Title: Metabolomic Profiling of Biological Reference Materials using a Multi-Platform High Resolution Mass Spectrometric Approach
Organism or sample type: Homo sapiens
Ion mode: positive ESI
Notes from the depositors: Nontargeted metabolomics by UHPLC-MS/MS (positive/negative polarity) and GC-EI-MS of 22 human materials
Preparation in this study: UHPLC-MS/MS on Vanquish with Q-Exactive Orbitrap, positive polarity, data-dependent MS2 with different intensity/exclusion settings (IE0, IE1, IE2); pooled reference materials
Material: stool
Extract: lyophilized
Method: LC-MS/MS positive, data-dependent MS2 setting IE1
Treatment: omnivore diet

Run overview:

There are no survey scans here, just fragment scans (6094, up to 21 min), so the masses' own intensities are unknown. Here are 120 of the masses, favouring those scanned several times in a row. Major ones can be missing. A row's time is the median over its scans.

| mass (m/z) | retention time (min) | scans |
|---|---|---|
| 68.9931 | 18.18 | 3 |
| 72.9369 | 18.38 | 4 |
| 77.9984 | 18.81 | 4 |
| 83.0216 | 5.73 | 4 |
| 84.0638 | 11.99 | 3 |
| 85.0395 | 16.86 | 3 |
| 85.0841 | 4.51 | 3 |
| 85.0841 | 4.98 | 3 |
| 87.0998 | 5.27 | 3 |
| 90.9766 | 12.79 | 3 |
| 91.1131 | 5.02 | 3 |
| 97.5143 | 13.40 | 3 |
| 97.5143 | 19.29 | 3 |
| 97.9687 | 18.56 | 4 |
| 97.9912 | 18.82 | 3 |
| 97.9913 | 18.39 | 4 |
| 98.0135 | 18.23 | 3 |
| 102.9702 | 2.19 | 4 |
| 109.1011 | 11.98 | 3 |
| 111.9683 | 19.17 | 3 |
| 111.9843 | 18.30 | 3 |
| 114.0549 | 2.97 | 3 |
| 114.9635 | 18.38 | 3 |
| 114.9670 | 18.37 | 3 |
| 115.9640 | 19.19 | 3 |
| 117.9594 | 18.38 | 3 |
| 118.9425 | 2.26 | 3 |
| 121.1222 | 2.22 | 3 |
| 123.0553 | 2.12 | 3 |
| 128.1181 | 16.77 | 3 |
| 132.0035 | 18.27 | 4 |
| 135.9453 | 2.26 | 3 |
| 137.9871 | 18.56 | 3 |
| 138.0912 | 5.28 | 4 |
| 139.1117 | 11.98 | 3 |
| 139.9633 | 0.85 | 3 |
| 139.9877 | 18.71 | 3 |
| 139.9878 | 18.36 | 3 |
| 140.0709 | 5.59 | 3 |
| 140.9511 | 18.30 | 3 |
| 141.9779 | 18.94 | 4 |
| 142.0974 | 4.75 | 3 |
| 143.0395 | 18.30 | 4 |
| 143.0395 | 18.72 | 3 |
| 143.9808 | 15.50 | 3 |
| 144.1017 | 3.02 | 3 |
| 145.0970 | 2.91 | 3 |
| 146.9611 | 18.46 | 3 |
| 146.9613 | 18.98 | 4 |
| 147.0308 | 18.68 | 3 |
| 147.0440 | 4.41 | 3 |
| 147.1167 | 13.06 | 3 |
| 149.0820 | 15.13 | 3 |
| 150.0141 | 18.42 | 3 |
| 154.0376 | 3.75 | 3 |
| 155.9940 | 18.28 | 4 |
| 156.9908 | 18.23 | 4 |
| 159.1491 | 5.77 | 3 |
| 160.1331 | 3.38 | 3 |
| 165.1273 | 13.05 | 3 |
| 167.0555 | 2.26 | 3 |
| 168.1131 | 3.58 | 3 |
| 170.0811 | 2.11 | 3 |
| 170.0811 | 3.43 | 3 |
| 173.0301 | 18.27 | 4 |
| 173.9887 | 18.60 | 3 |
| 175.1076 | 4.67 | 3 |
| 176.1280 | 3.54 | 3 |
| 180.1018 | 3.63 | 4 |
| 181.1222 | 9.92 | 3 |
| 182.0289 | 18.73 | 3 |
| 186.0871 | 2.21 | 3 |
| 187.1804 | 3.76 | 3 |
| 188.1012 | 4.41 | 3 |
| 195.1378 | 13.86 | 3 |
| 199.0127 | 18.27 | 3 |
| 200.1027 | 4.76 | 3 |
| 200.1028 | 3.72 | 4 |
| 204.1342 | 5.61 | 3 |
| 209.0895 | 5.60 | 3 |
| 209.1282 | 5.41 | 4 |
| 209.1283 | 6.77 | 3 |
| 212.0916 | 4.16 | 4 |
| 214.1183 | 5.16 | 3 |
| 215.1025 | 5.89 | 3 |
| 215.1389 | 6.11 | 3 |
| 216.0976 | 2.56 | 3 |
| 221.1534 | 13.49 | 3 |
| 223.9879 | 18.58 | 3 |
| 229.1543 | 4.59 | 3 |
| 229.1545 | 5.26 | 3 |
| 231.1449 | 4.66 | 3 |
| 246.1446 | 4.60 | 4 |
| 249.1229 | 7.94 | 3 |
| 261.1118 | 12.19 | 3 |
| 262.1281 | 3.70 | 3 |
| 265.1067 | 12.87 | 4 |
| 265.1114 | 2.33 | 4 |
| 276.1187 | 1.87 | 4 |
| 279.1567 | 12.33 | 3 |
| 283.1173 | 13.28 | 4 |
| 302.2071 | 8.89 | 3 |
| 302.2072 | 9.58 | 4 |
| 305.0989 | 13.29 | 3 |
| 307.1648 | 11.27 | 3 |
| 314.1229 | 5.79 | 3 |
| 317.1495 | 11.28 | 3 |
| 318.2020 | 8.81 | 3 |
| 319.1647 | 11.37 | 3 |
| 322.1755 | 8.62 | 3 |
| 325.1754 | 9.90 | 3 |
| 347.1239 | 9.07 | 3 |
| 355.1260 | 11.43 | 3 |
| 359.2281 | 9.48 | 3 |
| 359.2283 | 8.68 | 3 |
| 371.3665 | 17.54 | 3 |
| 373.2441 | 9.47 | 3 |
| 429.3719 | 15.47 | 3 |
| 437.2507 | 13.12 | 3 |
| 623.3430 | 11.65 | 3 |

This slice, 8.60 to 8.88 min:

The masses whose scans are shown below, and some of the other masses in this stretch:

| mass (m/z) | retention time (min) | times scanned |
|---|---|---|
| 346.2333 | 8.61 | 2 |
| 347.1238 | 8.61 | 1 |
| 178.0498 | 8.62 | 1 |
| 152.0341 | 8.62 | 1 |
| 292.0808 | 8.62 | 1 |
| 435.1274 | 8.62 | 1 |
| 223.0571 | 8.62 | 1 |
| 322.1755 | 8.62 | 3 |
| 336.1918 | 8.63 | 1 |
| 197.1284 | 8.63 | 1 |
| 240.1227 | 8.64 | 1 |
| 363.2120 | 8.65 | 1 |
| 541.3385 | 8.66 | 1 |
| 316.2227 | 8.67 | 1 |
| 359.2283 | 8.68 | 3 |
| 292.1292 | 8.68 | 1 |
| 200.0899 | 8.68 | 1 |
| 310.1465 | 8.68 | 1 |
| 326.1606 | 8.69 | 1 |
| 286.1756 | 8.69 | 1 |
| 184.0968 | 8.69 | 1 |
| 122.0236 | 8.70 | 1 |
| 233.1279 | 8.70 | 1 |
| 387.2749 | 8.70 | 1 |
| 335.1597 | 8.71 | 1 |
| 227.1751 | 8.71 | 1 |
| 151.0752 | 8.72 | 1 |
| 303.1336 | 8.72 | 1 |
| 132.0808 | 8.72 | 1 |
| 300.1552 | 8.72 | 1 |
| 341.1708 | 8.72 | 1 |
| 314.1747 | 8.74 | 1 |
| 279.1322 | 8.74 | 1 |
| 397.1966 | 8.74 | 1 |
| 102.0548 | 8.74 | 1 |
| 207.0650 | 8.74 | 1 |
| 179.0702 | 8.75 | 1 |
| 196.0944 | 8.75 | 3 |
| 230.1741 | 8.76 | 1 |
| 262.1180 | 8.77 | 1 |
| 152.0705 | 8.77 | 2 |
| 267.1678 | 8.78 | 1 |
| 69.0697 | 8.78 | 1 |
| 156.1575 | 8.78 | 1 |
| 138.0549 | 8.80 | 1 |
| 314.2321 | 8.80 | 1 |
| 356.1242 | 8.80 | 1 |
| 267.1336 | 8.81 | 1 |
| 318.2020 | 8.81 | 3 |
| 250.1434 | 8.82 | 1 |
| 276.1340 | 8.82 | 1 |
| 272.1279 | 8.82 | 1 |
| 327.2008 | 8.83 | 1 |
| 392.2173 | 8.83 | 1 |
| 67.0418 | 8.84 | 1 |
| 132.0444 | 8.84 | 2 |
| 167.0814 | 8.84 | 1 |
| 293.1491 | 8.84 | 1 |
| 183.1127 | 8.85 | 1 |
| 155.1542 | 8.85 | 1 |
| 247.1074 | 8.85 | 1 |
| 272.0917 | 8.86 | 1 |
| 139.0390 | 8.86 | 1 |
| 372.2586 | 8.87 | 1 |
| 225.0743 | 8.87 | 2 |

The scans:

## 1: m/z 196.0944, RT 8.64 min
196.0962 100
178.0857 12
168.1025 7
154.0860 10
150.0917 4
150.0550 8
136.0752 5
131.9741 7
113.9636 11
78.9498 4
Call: C10H14NO3+; most likely C10H13NO3 as [M+H]+. No structure assigned.
Peak assignments: 136.0752 = C8H10NO+ (C2H4O2 lost); 150.0550 = C8H8NO2+ (C2H6O lost); 150.0917 = C9H12NO+ (CH2O2 lost); 154.0860 = C8H12NO2+ (C2H2O lost); 168.1025 = C9H14NO2+ (CO lost); 178.0857 = C10H12NO2+ (H2O lost); 196.0962 = C10H14NO3+ precursor

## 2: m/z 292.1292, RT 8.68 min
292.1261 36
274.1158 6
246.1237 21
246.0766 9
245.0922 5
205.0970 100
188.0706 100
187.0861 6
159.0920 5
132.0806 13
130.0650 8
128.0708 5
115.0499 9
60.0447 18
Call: [M+H]+ of C14H17N3O4; probably NC(CO)C(=O)NC(Cc1c[nH]c2ccccc12)C(=O)O or a near isomer. Class: Carboxylic acids and derivatives.
Peak assignments: 60.0447 = C2H6NO+; 115.0499 = C4H7N2O2+; 128.0708 = C6H10NO2+; 130.0650 = C9H8N+; 132.0806 = C9H10N+; 159.0920 = C10H11N2+; 187.0861 = C11H11N2O+; 188.0706 = C11H10NO2+; 205.0970 = C11H13N2O2+ (C3H5NO2 lost); 245.0922 = C13H13N2O3+ (CH5NO lost); 246.0766 = C13H12NO4+ (CH6N2 lost); 246.1237 = C13H16N3O2+ (CH2O2 lost); 292.1261 = C14H18N3O4+ precursor

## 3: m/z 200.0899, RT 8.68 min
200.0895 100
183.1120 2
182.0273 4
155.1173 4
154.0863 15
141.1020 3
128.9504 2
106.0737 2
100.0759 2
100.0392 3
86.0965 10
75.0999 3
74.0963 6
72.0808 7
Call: Small ions: 154.0863 C8H12NO2+, 100.0759 C5H10NO+, 100.0392 C4H6NO2+, 86.0965 C5H12N+, 74.0963 C4H12N+, 72.0808 C4H10N+. Often a marker: 86.0965 (leucine or isoleucine immonium); isomers are possible.

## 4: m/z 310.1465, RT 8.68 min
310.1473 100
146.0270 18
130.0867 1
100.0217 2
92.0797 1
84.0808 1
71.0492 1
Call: Ranked ion formulas (unconfirmed): C16H24NO3S+ 0.74. The first would be C16H23NO3S as [M+H]+. Under C16H24NO3S+: assigned ions: 146.0270 C5H8NO2S+, 130.0867 C6H12NO2+, 100.0217 C4H6NS+, 84.0808 C5H10N+, 71.0492 C4H7O+.

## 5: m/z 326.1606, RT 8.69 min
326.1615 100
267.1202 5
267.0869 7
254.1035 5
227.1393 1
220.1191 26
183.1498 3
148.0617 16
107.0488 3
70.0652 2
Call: Neutral losses: C3H9N to 267.0869. Ranked ion formulas (unconfirmed): C17H20N5O2+ 0.60. The first would be C17H19N5O2 as [M+H]+. Under C17H20N5O2+: fragments: 267.0869 C14H11N4O2+, 254.1035 C13H12N5O+, 220.1191 C10H14N5O+, 148.0617 C6H6N5+, 107.0488 C7H7O+, 70.0652 C4H8N+.

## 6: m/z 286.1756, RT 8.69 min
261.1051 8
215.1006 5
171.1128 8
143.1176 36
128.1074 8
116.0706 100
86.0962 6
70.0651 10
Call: Tentatively Ala-Val-Pro, CC(N)C(=O)NC(C(=O)N1CCCC1C(=O)O)C(C)C or a related isomer (C13H23N3O4, [M+H]+). Class: Carboxylic acids and derivatives.
Chance of each structure for C13H23N3O4 [M+H]+: Ala-Val-Pro, CC(N)C(=O)NC(C(=O)N1CCCC1C(=O)O)C(C)C, p=0.36; Val-Ala-Pro, CC(NC(=O)C(N)C(C)C)C(=O)N1CCCC1C(=O)O, p=0.04; CC(C)CC(N)C(=O)NCC(=O)N1CCCC1C(=O)O, p=0.04; other, p=0.56
Peak assignments: 70.0651 = C4H8N+; 86.0962 = C5H12N+; 116.0706 = C5H10NO2+; 128.1074 = C7H14NO+; 143.1176 = C7H15N2O+; 171.1128 = C8H15N2O2+

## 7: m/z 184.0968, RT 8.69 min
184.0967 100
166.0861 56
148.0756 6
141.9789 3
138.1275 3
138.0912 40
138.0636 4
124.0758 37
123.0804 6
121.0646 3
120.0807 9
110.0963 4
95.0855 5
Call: Composition C9H14NO3+; not identified further.
Peak assignments: 95.0855 = C7H11+ (C2H3NO3 lost); 110.0963 = C7H12N+ (C2H2O3 lost); 120.0807 = C8H10N+ (CH2O2 + H2O lost); 121.0646 = C8H9O+ (CH5NO2 lost); 123.0804 = C8H11O+ (CH3NO2 lost); 124.0758 = C7H10NO+ (C2H4O2 lost); 138.0912 = C8H12NO+ (CH2O2 lost); 148.0756 = C9H10NO+ (2 H2O lost); 166.0861 = C9H12NO2+ (H2O lost); 184.0967 = C9H14NO3+ precursor

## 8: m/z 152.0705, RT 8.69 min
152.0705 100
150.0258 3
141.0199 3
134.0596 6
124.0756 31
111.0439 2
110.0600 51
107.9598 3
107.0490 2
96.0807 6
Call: Composition C8H10NO2+; not identified further.
Peak assignments: 96.0807 = C6H10N+ (C2O2 lost); 107.0490 = C7H7O+ (CH3NO lost); 110.0600 = C6H8NO+ (C2H2O lost); 111.0439 = C6H7O2+ (C2H3N lost); 124.0756 = C7H10NO+ (CO lost); 134.0596 = C8H8NO+ (H2O lost); 152.0705 = C8H10NO2+ precursor

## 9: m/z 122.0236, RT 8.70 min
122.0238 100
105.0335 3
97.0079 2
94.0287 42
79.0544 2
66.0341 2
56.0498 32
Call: Composition C6H4NO2+; not identified further.
Peak assignments: 66.0341 = C4H4N+ (C2O2 lost); 94.0287 = C5H4NO+ (CO lost); 122.0238 = C6H4NO2+ precursor

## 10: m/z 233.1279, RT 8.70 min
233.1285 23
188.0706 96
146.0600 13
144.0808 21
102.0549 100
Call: [M+H]+ of C13H16N2O2, probably 2-(dimethylamino)-3-(1H-indol-3-yl)propanoic acid, CN(C)C(Cc1c[nH]c2ccccc12)C(=O)O. Class: Indoles and derivatives.
Chance of each structure for C13H16N2O2 [M+H]+: 2-(dimethylamino)-3-(1H-indol-3-yl)propanoic acid, CN(C)C(Cc1c[nH]c2ccccc12)C(=O)O, p=0.78; other, p=0.22
Peak assignments: 102.0549 = C4H8NO2+ (piece *C(C(=O)O)N(C)C); 144.0808 = C10H10N+ (C3H7NO2 lost); 146.0600 = C9H8NO+ (C4H9NO lost); 188.0706 = C11H10NO2+ (C2H7N lost); 233.1285 = C13H17N2O2+ precursor

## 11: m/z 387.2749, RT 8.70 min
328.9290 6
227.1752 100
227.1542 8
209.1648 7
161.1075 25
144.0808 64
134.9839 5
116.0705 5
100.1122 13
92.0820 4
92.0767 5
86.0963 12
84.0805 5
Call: C22H35N4O2+; most likely C22H34N4O2 as [M+H]+. No structure assigned. Class: Indoles and derivatives.
Peak assignments: 84.0805 = C5H10N+; 86.0963 = C5H12N+; 100.1122 = C6H14N+; 116.0705 = C5H10NO2+; 144.0808 = C10H10N+; 161.1075 = C10H13N2+; 209.1648 = C12H21N2O+; 227.1542 = C15H19N2+; 227.1752 = C12H23N2O2+

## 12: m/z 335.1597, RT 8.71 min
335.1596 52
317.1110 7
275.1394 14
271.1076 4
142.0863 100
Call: C17H23N2O5+; most likely C17H22N2O5 as [M+H]+. No structure assigned. Class: Carboxylic acids and derivatives.
Peak assignments: 142.0863 = C7H12NO2+; 271.1076 = C15H15N2O3+; 275.1394 = C15H19N2O3+ (C2H4O2 lost); 335.1596 = C17H23N2O5+ precursor

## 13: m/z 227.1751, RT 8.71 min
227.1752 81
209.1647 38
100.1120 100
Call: Composition C12H23N2O2+; not identified further.
Peak assignments: 100.1120 = C6H14N+; 209.1647 = C12H21N2O+ (H2O lost); 227.1752 = C12H23N2O2+ precursor

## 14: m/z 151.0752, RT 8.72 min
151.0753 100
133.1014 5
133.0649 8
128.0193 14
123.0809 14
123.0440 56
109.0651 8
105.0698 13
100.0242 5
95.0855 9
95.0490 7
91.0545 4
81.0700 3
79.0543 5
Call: Composition C9H11O2+; not identified further.
Peak assignments: 79.0543 = C6H7+ (C3H4O2 lost); 81.0700 = C6H9+ (C3H2O2 lost); 91.0545 = C7H7+ (C2H4O2 lost); 95.0490 = C6H7O+ (C3H4O lost); 95.0855 = C7H11+ (C2O2 lost); 105.0698 = C8H9+ (CH2O2 lost); 109.0651 = C7H9O+ (C2H2O lost); 123.0440 = C7H7O2+ (C2H4 lost); 123.0809 = C8H11O+ (CO lost); 133.0649 = C9H9O+ (H2O lost); 151.0753 = C9H11O2+ precursor

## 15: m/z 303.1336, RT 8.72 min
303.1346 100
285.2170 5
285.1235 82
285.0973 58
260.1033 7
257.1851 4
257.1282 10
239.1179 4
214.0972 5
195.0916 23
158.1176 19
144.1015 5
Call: Ion formula probably C16H19N2O4+.
Peak assignments: 144.1015 = C7H14NO2+; 195.0916 = C13H11N2+; 239.1179 = C15H15N2O+ (CH2O2 + H2O lost); 257.1282 = C15H17N2O2+ (CH2O2 lost); 285.1235 = C16H17N2O3+ (H2O lost); 303.1346 = C16H19N2O4+ precursor

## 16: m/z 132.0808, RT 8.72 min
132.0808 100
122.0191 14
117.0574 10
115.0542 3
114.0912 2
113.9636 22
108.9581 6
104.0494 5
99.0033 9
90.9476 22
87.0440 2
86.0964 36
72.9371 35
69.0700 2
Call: Ion formula probably C9H10N+.

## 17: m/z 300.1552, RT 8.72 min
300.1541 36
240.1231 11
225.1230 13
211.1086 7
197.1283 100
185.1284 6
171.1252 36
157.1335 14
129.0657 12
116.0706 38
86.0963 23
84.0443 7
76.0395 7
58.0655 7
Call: Ion formula probably C13H22N3O5+.
Peak assignments: 58.0655 = C3H8N+; 76.0395 = C2H6NO2+; 84.0443 = C4H6NO+; 86.0963 = C5H12N+; 116.0706 = C5H10NO2+; 129.0657 = C5H9N2O2+; 157.1335 = C8H17N2O+; 185.1284 = C9H17N2O2+; 197.1283 = C10H17N2O2+; 211.1086 = C10H15N2O3+ (C3H7NO2 lost); 225.1230 = C11H17N2O3+ (C2H5NO2 lost); 240.1231 = C12H18NO4+ (CH4N2O lost); 300.1541 = C13H22N3O5+ precursor

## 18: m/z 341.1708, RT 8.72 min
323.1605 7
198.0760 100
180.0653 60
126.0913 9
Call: Composition C16H25N2O6+; not identified further.
Peak assignments: 126.0913 = C7H12NO+; 180.0653 = C9H10NO3+; 198.0760 = C9H12NO4+; 323.1605 = C16H23N2O5+ (H2O lost)

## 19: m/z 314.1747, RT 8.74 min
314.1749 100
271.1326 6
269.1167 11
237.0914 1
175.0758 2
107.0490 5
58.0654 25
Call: [M]+ of Lotusine (C19H24NO3); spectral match. COc1cc2c(cc1O)CC[N+](C)(C)C2Cc1ccc(O)cc1 Alternative with the same formula: Magnocurarine (COc1cc2c(cc1O)C(Cc1ccc(O)cc1)[N+](C)(C)CC2). (Organoheterocyclic compounds / Isoquinolines and derivatives).
Peak assignments: 58.0654 = C3H8N+; 107.0490 = C7H7O+; 175.0758 = C11H11O2+; 237.0914 = C16H13O2+; 269.1167 = C17H17O3+ (C2H7N lost); 271.1326 = C17H19O3+ (C2H5N lost); 314.1749 = C19H24NO3+ precursor

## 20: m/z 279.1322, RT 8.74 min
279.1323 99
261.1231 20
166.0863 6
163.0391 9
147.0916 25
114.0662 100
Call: Small ions: 166.0863 C9H12NO2+, 147.0916 C9H11N2+, 114.0662 C4H8N3O+.

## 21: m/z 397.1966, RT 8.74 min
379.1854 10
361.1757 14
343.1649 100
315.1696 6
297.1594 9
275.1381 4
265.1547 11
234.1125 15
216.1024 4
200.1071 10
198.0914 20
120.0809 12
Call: Best formula C19H28N2O7 as [M+H]+; not identified further.
Peak assignments: 120.0809 = C8H10N+; 198.0914 = C13H12NO+; 200.1071 = C13H14NO+; 216.1024 = C13H14NO2+; 234.1125 = C13H16NO3+; 265.1547 = C14H21N2O3+; 275.1381 = C15H19N2O3+; 297.1594 = C18H21N2O2+; 315.1696 = C18H23N2O3+; 343.1649 = C19H23N2O4+ (3 H2O lost); 361.1757 = C19H25N2O5+ (2 H2O lost); 379.1854 = C19H27N2O6+ (H2O lost)

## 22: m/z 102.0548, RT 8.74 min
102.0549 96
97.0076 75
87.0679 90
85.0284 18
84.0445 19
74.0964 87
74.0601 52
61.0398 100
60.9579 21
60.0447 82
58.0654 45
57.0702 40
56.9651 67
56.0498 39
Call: Composition C4H8NO2+; not identified further. May be an in-source fragment.

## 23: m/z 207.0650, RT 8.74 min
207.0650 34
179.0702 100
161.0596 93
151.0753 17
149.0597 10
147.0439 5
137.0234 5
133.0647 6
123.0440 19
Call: Composition C11H11O4+; not identified further.
Peak assignments: 123.0440 = C7H7O2+ (C4H4O2 lost); 133.0647 = C9H9O+ (C2H2O3 lost); 137.0234 = C7H5O3+ (C4H6O lost); 147.0439 = C9H7O2+ (C2H4O2 lost); 149.0597 = C9H9O2+ (C2H2O2 lost); 151.0753 = C9H11O2+ (C2O2 lost); 161.0596 = C10H9O2+ (CH2O2 lost); 179.0702 = C10H11O3+ (CO lost); 207.0650 = C11H11O4+ precursor

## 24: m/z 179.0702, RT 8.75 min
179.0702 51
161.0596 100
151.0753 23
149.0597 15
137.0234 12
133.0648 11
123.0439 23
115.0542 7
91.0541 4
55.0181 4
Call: Composition C10H11O3+; not identified further.
Peak assignments: 55.0181 = C3H3O+; 91.0541 = C7H7+ (C3H4O3 lost); 115.0542 = C9H7+ (CH2O2 + H2O lost); 123.0439 = C7H7O2+ (C3H4O lost); 133.0648 = C9H9O+ (CH2O2 lost); 137.0234 = C7H5O3+ (C3H6 lost); 149.0597 = C9H9O2+ (CH2O lost); 151.0753 = C9H11O2+ (CO lost); 161.0596 = C10H9O2+ (H2O lost); 179.0702 = C10H11O3+ precursor

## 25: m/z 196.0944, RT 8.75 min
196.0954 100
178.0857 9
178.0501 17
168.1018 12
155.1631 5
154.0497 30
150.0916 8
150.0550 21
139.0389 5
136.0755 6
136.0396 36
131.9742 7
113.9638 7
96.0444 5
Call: Ion formula probably C8H15NNaO3+. Another ion of the same compound would help confirm this.

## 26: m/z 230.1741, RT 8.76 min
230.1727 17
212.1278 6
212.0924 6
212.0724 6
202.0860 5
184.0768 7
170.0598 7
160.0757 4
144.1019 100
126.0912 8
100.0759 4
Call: Composition C12H24NO3+; not identified further.
Peak assignments: 100.0759 = C5H10NO+; 126.0912 = C7H12NO+; 144.1019 = C7H14NO2+ (C5H10O lost); 230.1727 = C12H24NO3+ precursor

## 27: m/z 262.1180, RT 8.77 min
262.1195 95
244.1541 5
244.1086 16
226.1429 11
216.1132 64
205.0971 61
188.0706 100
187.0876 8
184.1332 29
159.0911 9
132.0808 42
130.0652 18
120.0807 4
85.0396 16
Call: Tentatively Glycyl-tryptophan, NCC(=O)NC(Cc1c[nH]c2ccccc12)C(=O)O or a related isomer (C13H15N3O3, [M+H]+). Class: Carboxylic acids and derivatives.
Peak assignments: 85.0396 = C3H5N2O+; 120.0807 = C8H10N+; 130.0652 = C9H8N+; 132.0808 = C9H10N+; 159.0911 = C10H11N2+; 188.0706 = C11H10NO2+ (C2H6N2O lost); 205.0971 = C11H13N2O2+ (C2H3NO lost); 216.1132 = C12H14N3O+ (CH2O2 lost); 244.1086 = C13H14N3O2+ (H2O lost); 262.1195 = C13H16N3O3+ precursor

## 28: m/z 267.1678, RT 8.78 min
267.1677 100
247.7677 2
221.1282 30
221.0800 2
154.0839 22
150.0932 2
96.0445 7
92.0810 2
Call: Ion formula probably C12H24N2NaO3+. Another ion of the same compound would help confirm this.

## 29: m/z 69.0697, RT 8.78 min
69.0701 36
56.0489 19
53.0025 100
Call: Composition C5H9+; not identified further. May be an in-source fragment.

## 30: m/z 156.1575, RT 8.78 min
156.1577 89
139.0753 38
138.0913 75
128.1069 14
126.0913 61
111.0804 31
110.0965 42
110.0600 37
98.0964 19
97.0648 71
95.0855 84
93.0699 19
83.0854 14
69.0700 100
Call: Not annotated.

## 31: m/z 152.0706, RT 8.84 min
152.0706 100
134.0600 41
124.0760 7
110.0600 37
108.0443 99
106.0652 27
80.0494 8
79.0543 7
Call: Composition C8H10NO2+; not identified further.
Peak assignments: 79.0543 = C6H7+ (C2H3NO2 lost); 80.0494 = C5H6N+ (C3H4O2 lost); 106.0652 = C7H8N+ (CH2O2 lost); 108.0443 = C6H6NO+ (C2H4O lost); 110.0600 = C6H8NO+ (C2H2O lost); 124.0760 = C7H10NO+ (CO lost); 134.0600 = C8H8NO+ (H2O lost); 152.0706 = C8H10NO2+ precursor

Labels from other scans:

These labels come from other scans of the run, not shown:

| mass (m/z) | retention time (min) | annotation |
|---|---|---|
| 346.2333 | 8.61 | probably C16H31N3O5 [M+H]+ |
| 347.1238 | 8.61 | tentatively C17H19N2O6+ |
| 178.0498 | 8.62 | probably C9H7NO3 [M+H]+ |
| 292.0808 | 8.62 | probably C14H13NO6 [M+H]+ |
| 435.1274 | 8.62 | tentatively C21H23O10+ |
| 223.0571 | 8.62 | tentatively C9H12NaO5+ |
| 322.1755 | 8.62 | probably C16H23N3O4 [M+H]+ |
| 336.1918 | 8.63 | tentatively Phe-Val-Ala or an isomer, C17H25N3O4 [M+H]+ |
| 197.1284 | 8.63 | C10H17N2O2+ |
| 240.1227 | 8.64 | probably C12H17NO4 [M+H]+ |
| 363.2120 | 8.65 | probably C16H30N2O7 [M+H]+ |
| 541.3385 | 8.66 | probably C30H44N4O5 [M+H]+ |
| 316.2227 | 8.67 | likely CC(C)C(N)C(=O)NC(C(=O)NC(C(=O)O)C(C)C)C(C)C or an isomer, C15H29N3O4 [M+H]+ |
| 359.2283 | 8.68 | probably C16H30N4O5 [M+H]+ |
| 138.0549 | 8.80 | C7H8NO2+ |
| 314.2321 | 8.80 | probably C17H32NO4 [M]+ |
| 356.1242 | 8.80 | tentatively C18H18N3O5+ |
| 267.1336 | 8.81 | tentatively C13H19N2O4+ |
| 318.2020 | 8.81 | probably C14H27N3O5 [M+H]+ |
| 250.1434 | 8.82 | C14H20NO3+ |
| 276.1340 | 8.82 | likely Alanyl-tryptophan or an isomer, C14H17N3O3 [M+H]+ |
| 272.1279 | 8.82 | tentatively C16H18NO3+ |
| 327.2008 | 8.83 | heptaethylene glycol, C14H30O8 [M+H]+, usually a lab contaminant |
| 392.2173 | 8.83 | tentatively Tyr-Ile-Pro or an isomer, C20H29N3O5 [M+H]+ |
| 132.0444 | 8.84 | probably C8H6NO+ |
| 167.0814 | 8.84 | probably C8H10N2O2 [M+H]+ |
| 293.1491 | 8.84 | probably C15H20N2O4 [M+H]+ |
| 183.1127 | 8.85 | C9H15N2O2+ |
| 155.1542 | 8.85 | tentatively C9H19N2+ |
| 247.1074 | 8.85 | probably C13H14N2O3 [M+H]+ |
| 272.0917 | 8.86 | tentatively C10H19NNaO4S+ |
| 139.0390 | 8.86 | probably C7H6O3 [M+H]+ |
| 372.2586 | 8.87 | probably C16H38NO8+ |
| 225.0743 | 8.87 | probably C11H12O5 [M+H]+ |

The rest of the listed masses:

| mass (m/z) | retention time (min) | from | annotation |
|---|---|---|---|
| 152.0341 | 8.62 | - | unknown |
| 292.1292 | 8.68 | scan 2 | likely NC(CO)C(=O)NC(Cc1c[nH]c2ccccc12)C(=O)O or an isomer, C14H17N3O4 [M+H]+ |
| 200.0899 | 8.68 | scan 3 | unknown |
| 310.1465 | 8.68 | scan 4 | unknown |
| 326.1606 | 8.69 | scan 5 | unknown |
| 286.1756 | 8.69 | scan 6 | tentatively Ala-Val-Pro or an isomer, C13H23N3O4 [M+H]+ |
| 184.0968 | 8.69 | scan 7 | C9H14NO3+ |
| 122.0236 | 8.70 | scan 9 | C6H4NO2+ |
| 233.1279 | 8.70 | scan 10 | likely 2-(dimethylamino)-3-(1H-indol-3-yl)propanoic acid, C13H16N2O2 [M+H]+ |
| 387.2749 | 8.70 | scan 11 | probably C22H34N4O2 [M+H]+ |
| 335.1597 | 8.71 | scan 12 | probably C17H22N2O5 [M+H]+ |
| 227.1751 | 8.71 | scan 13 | C12H23N2O2+ |
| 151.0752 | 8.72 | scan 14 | C9H11O2+ |
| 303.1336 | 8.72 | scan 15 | tentatively C16H19N2O4+ |
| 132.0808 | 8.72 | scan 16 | tentatively C9H10N+ |
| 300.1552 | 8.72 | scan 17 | tentatively C13H22N3O5+ |
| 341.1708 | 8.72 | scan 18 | C16H25N2O6+ |
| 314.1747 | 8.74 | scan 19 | putatively Lotusine or an isomer, C19H24NO3 [M]+ |
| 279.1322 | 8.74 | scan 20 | unknown |
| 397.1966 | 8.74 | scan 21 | probably C19H28N2O7 [M+H]+ |
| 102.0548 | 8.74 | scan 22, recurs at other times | probably C4H8NO2+ (perhaps background, or a peak's tail) |
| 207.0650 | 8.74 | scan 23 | C11H11O4+ |
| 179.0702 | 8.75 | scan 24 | C10H11O3+ |
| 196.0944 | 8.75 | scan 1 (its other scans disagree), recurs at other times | probably C10H13NO3 [M+H]+ (perhaps background, or a peak's tail) |
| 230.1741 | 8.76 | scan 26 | C12H24NO3+ |
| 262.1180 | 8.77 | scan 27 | tentatively Glycyl-tryptophan or an isomer, C13H15N3O3 [M+H]+ |
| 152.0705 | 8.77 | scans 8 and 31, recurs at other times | C8H10NO2+ (perhaps background, or a peak's tail) |
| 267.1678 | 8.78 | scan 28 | tentatively C12H24N2NaO3+ |
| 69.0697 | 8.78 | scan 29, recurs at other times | probably C5H9+ (perhaps background, or a peak's tail) |
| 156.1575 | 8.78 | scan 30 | unknown |
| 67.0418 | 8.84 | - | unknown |